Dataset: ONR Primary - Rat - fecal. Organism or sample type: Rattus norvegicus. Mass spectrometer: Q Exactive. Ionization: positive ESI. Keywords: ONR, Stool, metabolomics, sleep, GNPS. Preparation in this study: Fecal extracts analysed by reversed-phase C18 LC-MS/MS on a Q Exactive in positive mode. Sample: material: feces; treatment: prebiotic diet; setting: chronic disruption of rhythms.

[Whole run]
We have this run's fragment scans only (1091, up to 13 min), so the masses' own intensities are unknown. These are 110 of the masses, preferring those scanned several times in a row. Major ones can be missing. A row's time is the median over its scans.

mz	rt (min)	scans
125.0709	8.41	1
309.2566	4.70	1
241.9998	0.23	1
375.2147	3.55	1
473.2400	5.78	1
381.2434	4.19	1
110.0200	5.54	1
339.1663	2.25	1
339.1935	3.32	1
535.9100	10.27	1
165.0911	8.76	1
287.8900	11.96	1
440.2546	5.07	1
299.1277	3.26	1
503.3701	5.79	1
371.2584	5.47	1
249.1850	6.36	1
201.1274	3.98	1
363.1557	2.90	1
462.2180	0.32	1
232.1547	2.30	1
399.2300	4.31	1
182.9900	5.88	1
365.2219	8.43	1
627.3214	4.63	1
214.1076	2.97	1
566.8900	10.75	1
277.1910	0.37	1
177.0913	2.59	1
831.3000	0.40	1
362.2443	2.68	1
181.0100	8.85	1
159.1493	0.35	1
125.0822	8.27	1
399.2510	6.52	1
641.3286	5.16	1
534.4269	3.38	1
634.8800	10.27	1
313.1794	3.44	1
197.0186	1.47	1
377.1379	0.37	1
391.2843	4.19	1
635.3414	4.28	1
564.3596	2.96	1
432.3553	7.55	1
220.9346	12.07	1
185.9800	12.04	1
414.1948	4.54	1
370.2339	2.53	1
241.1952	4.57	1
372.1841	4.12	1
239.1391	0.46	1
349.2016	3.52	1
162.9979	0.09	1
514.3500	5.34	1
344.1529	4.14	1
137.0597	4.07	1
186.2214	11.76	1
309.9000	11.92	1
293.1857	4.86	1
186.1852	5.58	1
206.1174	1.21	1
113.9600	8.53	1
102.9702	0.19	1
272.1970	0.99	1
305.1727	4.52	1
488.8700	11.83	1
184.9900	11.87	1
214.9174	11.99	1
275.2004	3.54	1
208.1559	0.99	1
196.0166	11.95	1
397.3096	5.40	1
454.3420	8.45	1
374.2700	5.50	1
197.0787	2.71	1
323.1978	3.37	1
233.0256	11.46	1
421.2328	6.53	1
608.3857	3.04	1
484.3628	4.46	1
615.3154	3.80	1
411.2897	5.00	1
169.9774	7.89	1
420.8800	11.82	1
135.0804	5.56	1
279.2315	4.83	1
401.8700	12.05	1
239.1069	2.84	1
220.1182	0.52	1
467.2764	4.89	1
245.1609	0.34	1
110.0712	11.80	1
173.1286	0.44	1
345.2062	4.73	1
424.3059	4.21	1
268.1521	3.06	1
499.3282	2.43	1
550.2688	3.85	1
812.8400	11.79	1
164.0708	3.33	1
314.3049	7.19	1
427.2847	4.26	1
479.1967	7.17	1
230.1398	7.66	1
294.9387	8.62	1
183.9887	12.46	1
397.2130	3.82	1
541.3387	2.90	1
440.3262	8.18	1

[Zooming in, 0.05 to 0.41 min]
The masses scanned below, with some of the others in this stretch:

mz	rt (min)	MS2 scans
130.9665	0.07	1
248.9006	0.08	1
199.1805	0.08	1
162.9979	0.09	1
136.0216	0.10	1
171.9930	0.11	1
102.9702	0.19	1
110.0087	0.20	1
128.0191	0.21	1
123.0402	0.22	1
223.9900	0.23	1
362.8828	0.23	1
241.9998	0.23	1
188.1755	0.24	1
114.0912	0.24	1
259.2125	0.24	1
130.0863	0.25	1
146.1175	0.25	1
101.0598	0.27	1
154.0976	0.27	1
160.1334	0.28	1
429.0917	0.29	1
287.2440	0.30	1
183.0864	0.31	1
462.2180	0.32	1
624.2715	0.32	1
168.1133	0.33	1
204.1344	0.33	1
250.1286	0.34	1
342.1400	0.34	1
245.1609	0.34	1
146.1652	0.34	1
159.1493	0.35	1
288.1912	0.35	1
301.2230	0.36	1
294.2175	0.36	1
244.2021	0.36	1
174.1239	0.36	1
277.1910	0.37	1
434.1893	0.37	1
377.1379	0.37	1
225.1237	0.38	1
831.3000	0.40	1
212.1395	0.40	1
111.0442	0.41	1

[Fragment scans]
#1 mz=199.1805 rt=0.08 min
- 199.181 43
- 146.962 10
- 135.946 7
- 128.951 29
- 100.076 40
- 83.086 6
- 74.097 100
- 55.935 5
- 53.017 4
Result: Likely formula C11H22N2O ([M+H]+, ion C11H23N2O+). Likely class: Organic carbonic acids and derivatives.
Chance of each structure for C11H22N2O [M+H]+:
3-cyclohexyl-1,1-diethylurea, CCN(CC)C(=O)NC1CCCCC1: 0.18
not listed: 0.82
Assigned peaks:
199.181 precursor
100.076 C5H10NO+ loss of C6H13N
83.086 C6H11+
74.097 C4H12N+

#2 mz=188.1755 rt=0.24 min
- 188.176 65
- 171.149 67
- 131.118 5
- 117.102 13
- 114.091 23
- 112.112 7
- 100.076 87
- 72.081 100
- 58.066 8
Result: [M+H]+ of C9H21N3O: N8-Acetylspermidine, CC(=O)NCCCCNCCCN. Likely class: Carboximidic acids and derivatives.
Chance of each structure for C9H21N3O [M+H]+:
N8-Acetylspermidine, CC(=O)NCCCCNCCCN: 0.94
not listed: 0.06
Assigned peaks:
188.176 precursor
171.149 C9H19N2O+ loss of NH3
131.118 C6H15N2O+ (piece *NCCCCNC(C)=O)
117.102 C5H13N2O+ loss of C4H9N
114.091 C6H12NO+ (piece *CCCCNC(C)=O)
112.112 C7H14N+ loss of C2H8N2O
100.076 C5H10NO+ (piece *CCCNC(C)=O)
72.081 C4H10N+
58.066 C3H8N+

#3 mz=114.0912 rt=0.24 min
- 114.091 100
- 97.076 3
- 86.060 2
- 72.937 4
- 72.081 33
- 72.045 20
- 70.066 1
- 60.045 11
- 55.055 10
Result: Ion formula C6H12NO+; adduct and structure open. May be an in-source fragment.
Assigned peaks:
114.091 precursor
86.060 C4H8NO+ loss of C2H4
72.081 C4H10N+ loss of C2H2O
72.045 C3H6NO+ loss of C3H6
70.066 C4H8N+ loss of C2H4O
60.045 C2H6NO+ loss of C4H6
55.055 C4H7+ loss of C2H5NO

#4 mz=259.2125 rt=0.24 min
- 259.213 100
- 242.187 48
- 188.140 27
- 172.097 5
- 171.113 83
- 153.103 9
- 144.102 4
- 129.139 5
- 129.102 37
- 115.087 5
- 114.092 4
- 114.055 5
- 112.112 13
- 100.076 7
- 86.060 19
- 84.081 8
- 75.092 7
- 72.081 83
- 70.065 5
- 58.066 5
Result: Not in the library, but it fragments like N1-Acetylspermidine (CC(=O)NCCCNCCCCN) offset by +71.0371 = +C3H5NO. (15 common, 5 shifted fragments) That gives C12H26N4O2 ([M+H]+). Treat the relationship as a lead only.
Assigned peaks:
259.213 precursor
242.187 C12H24N3O2+ loss of NH3
188.140 C8H18N3O2+ loss of C4H9N
171.113 C8H15N2O2+ loss of C4H12N2
129.102 C6H13N2O+
114.092 C6H12NO+
112.112 C7H14N+
100.076 C5H10NO+
86.060 C4H8NO+
84.081 C5H10N+
72.081 C4H10N+
70.065 C4H8N+
58.066 C3H8N+

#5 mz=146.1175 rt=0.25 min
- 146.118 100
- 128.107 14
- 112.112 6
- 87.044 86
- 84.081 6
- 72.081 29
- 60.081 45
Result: Ion formula C7H16NO2+; adduct and structure open.
Assigned peaks:
146.118 precursor
128.107 C7H14NO+ loss of H2O
87.044 C4H7O2+ loss of C3H9N
84.081 C5H10N+ loss of C2H6O2
72.081 C4H10N+ loss of C3H6O2
60.081 C3H10N+ loss of C4H6O2

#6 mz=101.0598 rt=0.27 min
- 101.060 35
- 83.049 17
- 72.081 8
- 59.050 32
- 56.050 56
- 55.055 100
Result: Likely formula C5H8O2 ([M+H]+, ion C5H9O2+).
Chance of each structure for C5H8O2 [M+H]+:
5-valerolactone, O=C1CCCCO1: 0.25
4-pentenoic acid, C=CCCC(=O)O: 0.05
Gamma-Valerolactone, CC1CCC(=O)O1: 0.05
Glutaraldehyde, O=CCCCC=O: 0.03
not listed: 0.62
Assigned peaks:
101.060 precursor
83.049 C5H7O+ loss of H2O
59.050 C3H7O+ loss of C2H2O
55.055 C4H7+ loss of CH2O2

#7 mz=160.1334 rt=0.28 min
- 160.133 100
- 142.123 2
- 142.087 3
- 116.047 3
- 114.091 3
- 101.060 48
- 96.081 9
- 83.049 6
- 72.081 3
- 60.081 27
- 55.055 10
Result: Ion formula C8H18NO2+; adduct and structure open. Likely class: Carboxylic acids and derivatives.
Assigned peaks:
160.133 precursor
142.123 C8H16NO+ loss of H2O
114.091 C6H12NO+ loss of C2H6O
101.060 C5H9O2+ loss of C3H9N
96.081 C6H10N+
83.049 C5H7O+
72.081 C4H10N+ loss of C4H8O2
60.081 C3H10N+
55.055 C4H7+

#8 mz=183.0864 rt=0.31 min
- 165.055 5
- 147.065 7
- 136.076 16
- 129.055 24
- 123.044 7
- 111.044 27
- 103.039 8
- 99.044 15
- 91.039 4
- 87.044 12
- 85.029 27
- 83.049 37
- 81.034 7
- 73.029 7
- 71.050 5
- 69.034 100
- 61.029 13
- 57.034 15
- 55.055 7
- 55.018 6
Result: Tentative: Mannitol (C6H14O6, [M+H]+), OCC(O)C(O)C(O)C(O)CO, or a close isomer. (Organic oxygen compounds / Organooxygen compounds).
Assigned peaks:
147.065 C6H11O4+ loss of 2 H2O
129.055 C6H9O3+ loss of 3 H2O
111.044 C6H7O2+
103.039 C4H7O3+
99.044 C5H7O2+
91.039 C3H7O3+ loss of C3H8O3
87.044 C4H7O2+
85.029 C4H5O2+
83.049 C5H7O+
81.034 C5H5O+
73.029 C3H5O2+
71.050 C4H7O+
69.034 C4H5O+
61.029 C2H5O2+
57.034 C3H5O+
55.055 C4H7+
55.018 C3H3O+

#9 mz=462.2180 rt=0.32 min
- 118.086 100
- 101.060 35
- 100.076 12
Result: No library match. Ranked ion formulas (unconfirmed): C17H36NO13+ 0.76; C30H28N3O2+ 0.24. Small ions: 118.086 C5H12NO2+, 101.060 C5H9O2+, 100.076 C5H10NO+.

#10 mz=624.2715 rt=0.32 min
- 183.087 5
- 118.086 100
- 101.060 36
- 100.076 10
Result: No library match. Ranked ion formulas (unconfirmed): C23H46NO18+ 0.66. Assuming C23H46NO18+: fragment formulas: 183.087 C6H15O6+, 101.060 C5H9O2+.

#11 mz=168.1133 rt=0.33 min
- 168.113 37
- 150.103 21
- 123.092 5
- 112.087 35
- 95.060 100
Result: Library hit: CCC(=O)NCCc1c[nH]cn1; C8H13N3O; [M+H]+.
Assigned peaks:
168.113 precursor
150.103 C8H12N3+ loss of H2O
112.087 C5H10N3+ (piece *NCCc1c[nH]cn1)
95.060 C5H7N2+ (piece *CCc1c[nH]cn1)

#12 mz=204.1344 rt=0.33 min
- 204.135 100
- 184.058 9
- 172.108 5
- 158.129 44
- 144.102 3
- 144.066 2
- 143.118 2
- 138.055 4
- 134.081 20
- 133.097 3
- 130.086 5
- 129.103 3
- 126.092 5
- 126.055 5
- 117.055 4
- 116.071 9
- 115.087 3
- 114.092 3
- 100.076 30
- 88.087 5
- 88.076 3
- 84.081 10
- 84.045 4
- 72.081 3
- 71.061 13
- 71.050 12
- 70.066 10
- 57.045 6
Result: Likely formula C8H17N3O3 ([M+H]+, ion C8H18N3O3+).
Assigned peaks:
204.135 precursor
172.108 C7H14N3O2+ loss of CH4O
158.129 C7H16N3O+ loss of CH2O2
144.102 C7H14NO2+ loss of CH4N2O
144.066 C6H10NO3+ loss of C2H8N2
143.118 C7H15N2O+ loss of CH3NO2
134.081 C5H12NO3+ loss of C3H6N2
133.097 C5H13N2O2+ loss of C3H5NO
130.086 C6H12NO2+ loss of C2H6N2O
129.103 C6H13N2O+ loss of C2H5NO2
126.092 C7H12NO+ loss of CH6N2O2
126.055 C6H8NO2+
117.055 C5H9O3+ loss of C3H9N3
116.071 C5H10NO2+ loss of C3H8N2O
115.087 C5H11N2O+ loss of C3H7NO2
114.092 C6H12NO+ loss of C2H6N2O2
100.076 C5H10NO+
88.087 C3H10N3+
88.076 C4H10NO+
84.081 C5H10N+
84.045 C4H6NO+
72.081 C4H10N+
71.061 C3H7N2+
71.050 C4H7O+
70.066 C4H8N+
57.045 C2H5N2+

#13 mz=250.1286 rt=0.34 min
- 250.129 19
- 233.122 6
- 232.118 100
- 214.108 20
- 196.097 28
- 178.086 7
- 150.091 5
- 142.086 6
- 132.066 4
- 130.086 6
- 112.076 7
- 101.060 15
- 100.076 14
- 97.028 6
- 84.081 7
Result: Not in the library, but it fragments like a known compound (CC(CO)NC(C=O)C(O)C(O)C(O)CO) offset by +12.0000 = +C. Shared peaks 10, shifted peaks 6. Ion C10H20NO6+, neutral C10H19NO6. The formula is firmer than the structure.
Assigned peaks:
250.129 precursor
232.118 C10H18NO5+ loss of H2O
214.108 C10H16NO4+ loss of 2 H2O
196.097 C10H14NO3+ loss of 3 H2O
178.086 C10H12NO2+
150.091 C9H12NO+
142.086 C7H12NO2+
130.086 C6H12NO2+
112.076 C6H10NO+
100.076 C5H10NO+
97.028 C5H5O2+
84.081 C5H10N+

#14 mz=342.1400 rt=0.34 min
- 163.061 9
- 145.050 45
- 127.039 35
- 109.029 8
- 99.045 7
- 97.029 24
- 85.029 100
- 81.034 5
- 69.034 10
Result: Likely formula C12H20O10 ([M+NH4]+, ion C12H24NO10+).
Chance of each structure for C12H20O10 [M+NH4]+:
bis-fructose 2',1:2,1'-dianhydride, OCC1OC2(COC3(CO2)OC(CO)C(O)C3O)C(O)C1O: 0.11
OCC1OC(O)C(O)C(O)C1OC1OC2COC(C2O)C1O: 0.10
OCC1OC2OCC3(OCC(O)C(O)C3O)OC2C(O)C1O: 0.10
OCC1OC2OC3C(OC(CO)C(O)C3O)OC2C(O)C1O: 0.10
OCC1OC2OCC3(OC(CO)C(O)C3O)OC2C(O)C1O: 0.09
not listed: 0.50
Assigned peaks:
163.061 C6H11O5+
145.050 C6H9O4+
127.039 C6H7O3+
109.029 C6H5O2+
99.045 C5H7O2+
97.029 C5H5O2+
85.029 C4H5O2+
81.034 C5H5O+
69.034 C4H5O+

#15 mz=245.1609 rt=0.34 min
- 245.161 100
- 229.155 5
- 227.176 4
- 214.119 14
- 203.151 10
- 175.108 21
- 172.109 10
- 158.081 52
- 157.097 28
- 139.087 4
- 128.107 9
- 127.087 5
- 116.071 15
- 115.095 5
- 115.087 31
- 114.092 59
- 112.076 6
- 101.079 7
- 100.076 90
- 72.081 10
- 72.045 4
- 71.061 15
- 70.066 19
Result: Likely formula C10H20N4O3 ([M+H]+, ion C10H21N4O3+). Likely class: Carboxylic acids and derivatives.
Chance of each structure for C10H20N4O3 [M+H]+:
CN=C(NC)NCCCC(NC(C)=O)C(=O)O (in silico): 0.21
not listed: 0.79
Assigned peaks:
245.161 precursor
214.119 C9H16N3O3+ loss of CH5N
203.151 C8H19N4O2+ loss of C2H2O
175.108 C7H15N2O3+ loss of C3H6N2
172.109 C7H14N3O2+ loss of C3H7NO
158.081 C7H12NO3+ loss of C3H9N3
157.097 C7H13N2O2+ loss of C3H8N2O
139.087 C7H11N2O+
128.107 C7H14NO+
127.087 C6H11N2O+
116.071 C5H10NO2+
115.087 C5H11N2O+
114.092 C6H12NO+
112.076 C6H10NO+
100.076 C5H10NO+
72.081 C4H10N+
72.045 C3H6NO+
71.061 C3H7N2+
70.066 C4H8N+

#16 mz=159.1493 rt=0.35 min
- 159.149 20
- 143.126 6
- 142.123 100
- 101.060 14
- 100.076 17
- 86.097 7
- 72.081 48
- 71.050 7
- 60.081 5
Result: Likely formula C8H18N2O ([M+H]+, ion C8H19N2O+). Likely class: Carboximidic acids and derivatives.
Chance of each structure for C8H18N2O [M+H]+:
CCC=C(O)NCCCCN (in silico): 0.12
not listed: 0.88
Assigned peaks:
159.149 precursor
142.123 C8H16NO+ loss of NH3
100.076 C5H10NO+ loss of C3H9N
86.097 C5H12N+ loss of C3H7NO
72.081 C4H10N+ loss of C4H9NO
71.050 C4H7O+ loss of C4H12N2
60.081 C3H10N+ loss of C5H9NO

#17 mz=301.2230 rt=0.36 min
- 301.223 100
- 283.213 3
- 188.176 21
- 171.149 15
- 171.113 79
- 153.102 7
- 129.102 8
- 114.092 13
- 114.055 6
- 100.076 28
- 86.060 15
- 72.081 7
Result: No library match. Ranked ion formulas (unconfirmed): C14H29N4O3+ 0.63. Top candidate: [M+H]+ of C14H28N4O3. Assuming C14H29N4O3+: fragments: 283.213 C14H27N4O2+, 188.176 C9H22N3O+, 171.149 C9H19N2O+, 171.113 C8H15N2O2+, 153.102 C8H13N2O+, 129.102 C6H13N2O+, 114.092 C6H12NO+, 114.055 C5H8NO2+, 100.076 C5H10NO+, 86.060 C4H8NO+, 72.081 C4H10N+.

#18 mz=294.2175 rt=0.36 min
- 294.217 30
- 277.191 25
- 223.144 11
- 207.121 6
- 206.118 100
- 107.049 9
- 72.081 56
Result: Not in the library, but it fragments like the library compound (NCCCCNCCCNC(=O)C=Cc1ccccc1) offset by +18.0106 = +H2O. (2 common, 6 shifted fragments) Ion formula C16H28N3O2+. Suggests water added: a hydrated form, or a less dehydrated ion of the same compound. The link is tentative.
Assigned peaks:
294.217 precursor
277.191 C16H25N2O2+ loss of NH3
223.144 C12H19N2O2+ loss of C4H9N
206.118 C12H16NO2+ loss of C4H12N2
72.081 C4H10N+

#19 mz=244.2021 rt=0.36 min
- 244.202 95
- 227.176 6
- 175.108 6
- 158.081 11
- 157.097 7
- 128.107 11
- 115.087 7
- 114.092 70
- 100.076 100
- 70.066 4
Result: Ion formula C12H26N3O2+; adduct and structure open. Likely class: Carboxylic acids and derivatives.
Assigned peaks:
244.202 precursor
227.176 C12H23N2O2+ loss of NH3
157.097 C7H13N2O2+ loss of C5H13N
128.107 C7H14NO+
115.087 C5H11N2O+
114.092 C6H12NO+
100.076 C5H10NO+
70.066 C4H8N+

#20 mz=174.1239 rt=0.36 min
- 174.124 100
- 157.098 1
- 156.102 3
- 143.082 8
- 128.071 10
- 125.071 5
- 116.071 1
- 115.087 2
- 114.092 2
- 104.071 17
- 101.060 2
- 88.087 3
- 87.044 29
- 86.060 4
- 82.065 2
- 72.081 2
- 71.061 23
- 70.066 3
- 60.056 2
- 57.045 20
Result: Likely formula C7H15N3O2 ([M+H]+, ion C7H16N3O2+). Likely class: Carboxylic acids and derivatives.
Chance of each structure for C7H15N3O2 [M+H]+:
CN=C(NC)NCCCC(=O)O (in silico): 0.21
not listed: 0.79
Assigned peaks:
174.124 precursor
157.098 C7H13N2O2+ loss of NH3
143.082 C6H11N2O2+ loss of CH5N
128.071 C6H10NO2+ loss of CH6N2
125.071 C6H9N2O+
116.071 C5H10NO2+ loss of C2H6N2
115.087 C5H11N2O+ loss of C2H5NO
114.092 C6H12NO+ loss of CH4N2O
104.071 C4H10NO2+ loss of C3H6N2
101.060 C5H9O2+ loss of C2H7N3
88.087 C3H10N3+ loss of C4H6O2
87.044 C4H7O2+ loss of C3H9N3
86.060 C4H8NO+ loss of C3H8N2O
82.065 C5H8N+ loss of C2H8N2O2
72.081 C4H10N+
71.061 C3H7N2+
70.066 C4H8N+
57.045 C2H5N2+

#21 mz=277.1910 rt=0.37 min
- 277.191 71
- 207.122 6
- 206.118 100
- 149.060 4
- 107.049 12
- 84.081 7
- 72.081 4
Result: Ion formula C16H25N2O2+; adduct and structure open.
Assigned peaks:
277.191 precursor
206.118 C12H16NO2+ loss of C4H9N
149.060 C9H9O2+
107.049 C7H7O+
84.081 C5H10N+
72.081 C4H10N+

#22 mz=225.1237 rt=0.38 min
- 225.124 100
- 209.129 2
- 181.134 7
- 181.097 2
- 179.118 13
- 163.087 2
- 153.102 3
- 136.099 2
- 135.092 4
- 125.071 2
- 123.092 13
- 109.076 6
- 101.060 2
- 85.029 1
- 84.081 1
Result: Likely formula C11H16N2O3 ([M+H]+, ion C11H17N2O3+).
Assigned peaks:
225.124 precursor
181.134 C10H17N2O+ loss of CO2
181.097 C9H13N2O2+ loss of C2H4O
179.118 C10H15N2O+ loss of CH2O2
163.087 C9H11N2O+ loss of C2H6O2
153.102 C8H13N2O+ loss of C3H4O2
136.099 C8H12N2+•
135.092 C8H11N2+ loss of C3H6O3
125.071 C6H9N2O+
123.092 C7H11N2+
109.076 C6H9N2+
101.060 C5H9O2+
85.029 C4H5O2+
84.081 C5H10N+

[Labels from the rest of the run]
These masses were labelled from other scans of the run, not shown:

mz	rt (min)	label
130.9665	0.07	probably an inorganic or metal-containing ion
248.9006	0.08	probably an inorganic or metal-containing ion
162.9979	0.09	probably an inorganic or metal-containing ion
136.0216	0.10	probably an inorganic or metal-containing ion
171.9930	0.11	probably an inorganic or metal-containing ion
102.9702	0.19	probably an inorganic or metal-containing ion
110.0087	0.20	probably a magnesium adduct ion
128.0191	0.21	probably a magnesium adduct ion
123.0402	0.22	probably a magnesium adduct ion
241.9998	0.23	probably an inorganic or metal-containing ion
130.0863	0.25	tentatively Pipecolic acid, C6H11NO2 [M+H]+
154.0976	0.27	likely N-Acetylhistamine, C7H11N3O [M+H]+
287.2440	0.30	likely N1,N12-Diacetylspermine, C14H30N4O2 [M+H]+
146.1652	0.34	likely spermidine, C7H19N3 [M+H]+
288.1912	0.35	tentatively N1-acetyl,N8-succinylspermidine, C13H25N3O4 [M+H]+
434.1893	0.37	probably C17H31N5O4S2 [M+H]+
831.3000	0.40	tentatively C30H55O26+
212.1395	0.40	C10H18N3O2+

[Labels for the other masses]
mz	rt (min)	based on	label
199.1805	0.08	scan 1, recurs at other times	probably C11H22N2O [M+H]+ (perhaps background, or a peak's tail)
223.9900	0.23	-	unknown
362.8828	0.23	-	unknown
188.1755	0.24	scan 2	N8-Acetylspermidine, C9H21N3O [M+H]+
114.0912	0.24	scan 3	C6H12NO+
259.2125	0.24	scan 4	probably C12H26N4O2 [M+H]+
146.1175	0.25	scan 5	C7H16NO2+
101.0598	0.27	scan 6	probably C5H8O2 [M+H]+
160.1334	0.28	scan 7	C8H18NO2+
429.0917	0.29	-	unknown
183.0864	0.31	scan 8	tentatively Mannitol or an isomer, C6H14O6 [M+H]+
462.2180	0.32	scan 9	unknown
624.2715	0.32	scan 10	unknown
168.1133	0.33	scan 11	putatively CCC(=O)NCCc1c[nH]cn1, C8H13N3O [M+H]+
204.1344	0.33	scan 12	probably C8H17N3O3 [M+H]+
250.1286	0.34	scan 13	C10H20NO6+
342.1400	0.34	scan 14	probably C12H20O10 [M+NH4]+
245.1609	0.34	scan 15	probably C10H20N4O3 [M+H]+
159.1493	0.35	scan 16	probably C8H18N2O [M+H]+
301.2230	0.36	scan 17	unknown
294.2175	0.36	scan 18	C16H28N3O2+
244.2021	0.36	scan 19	C12H26N3O2+
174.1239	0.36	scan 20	probably C7H15N3O2 [M+H]+
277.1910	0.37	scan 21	C16H25N2O2+
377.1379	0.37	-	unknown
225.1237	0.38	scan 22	probably C11H16N2O3 [M+H]+
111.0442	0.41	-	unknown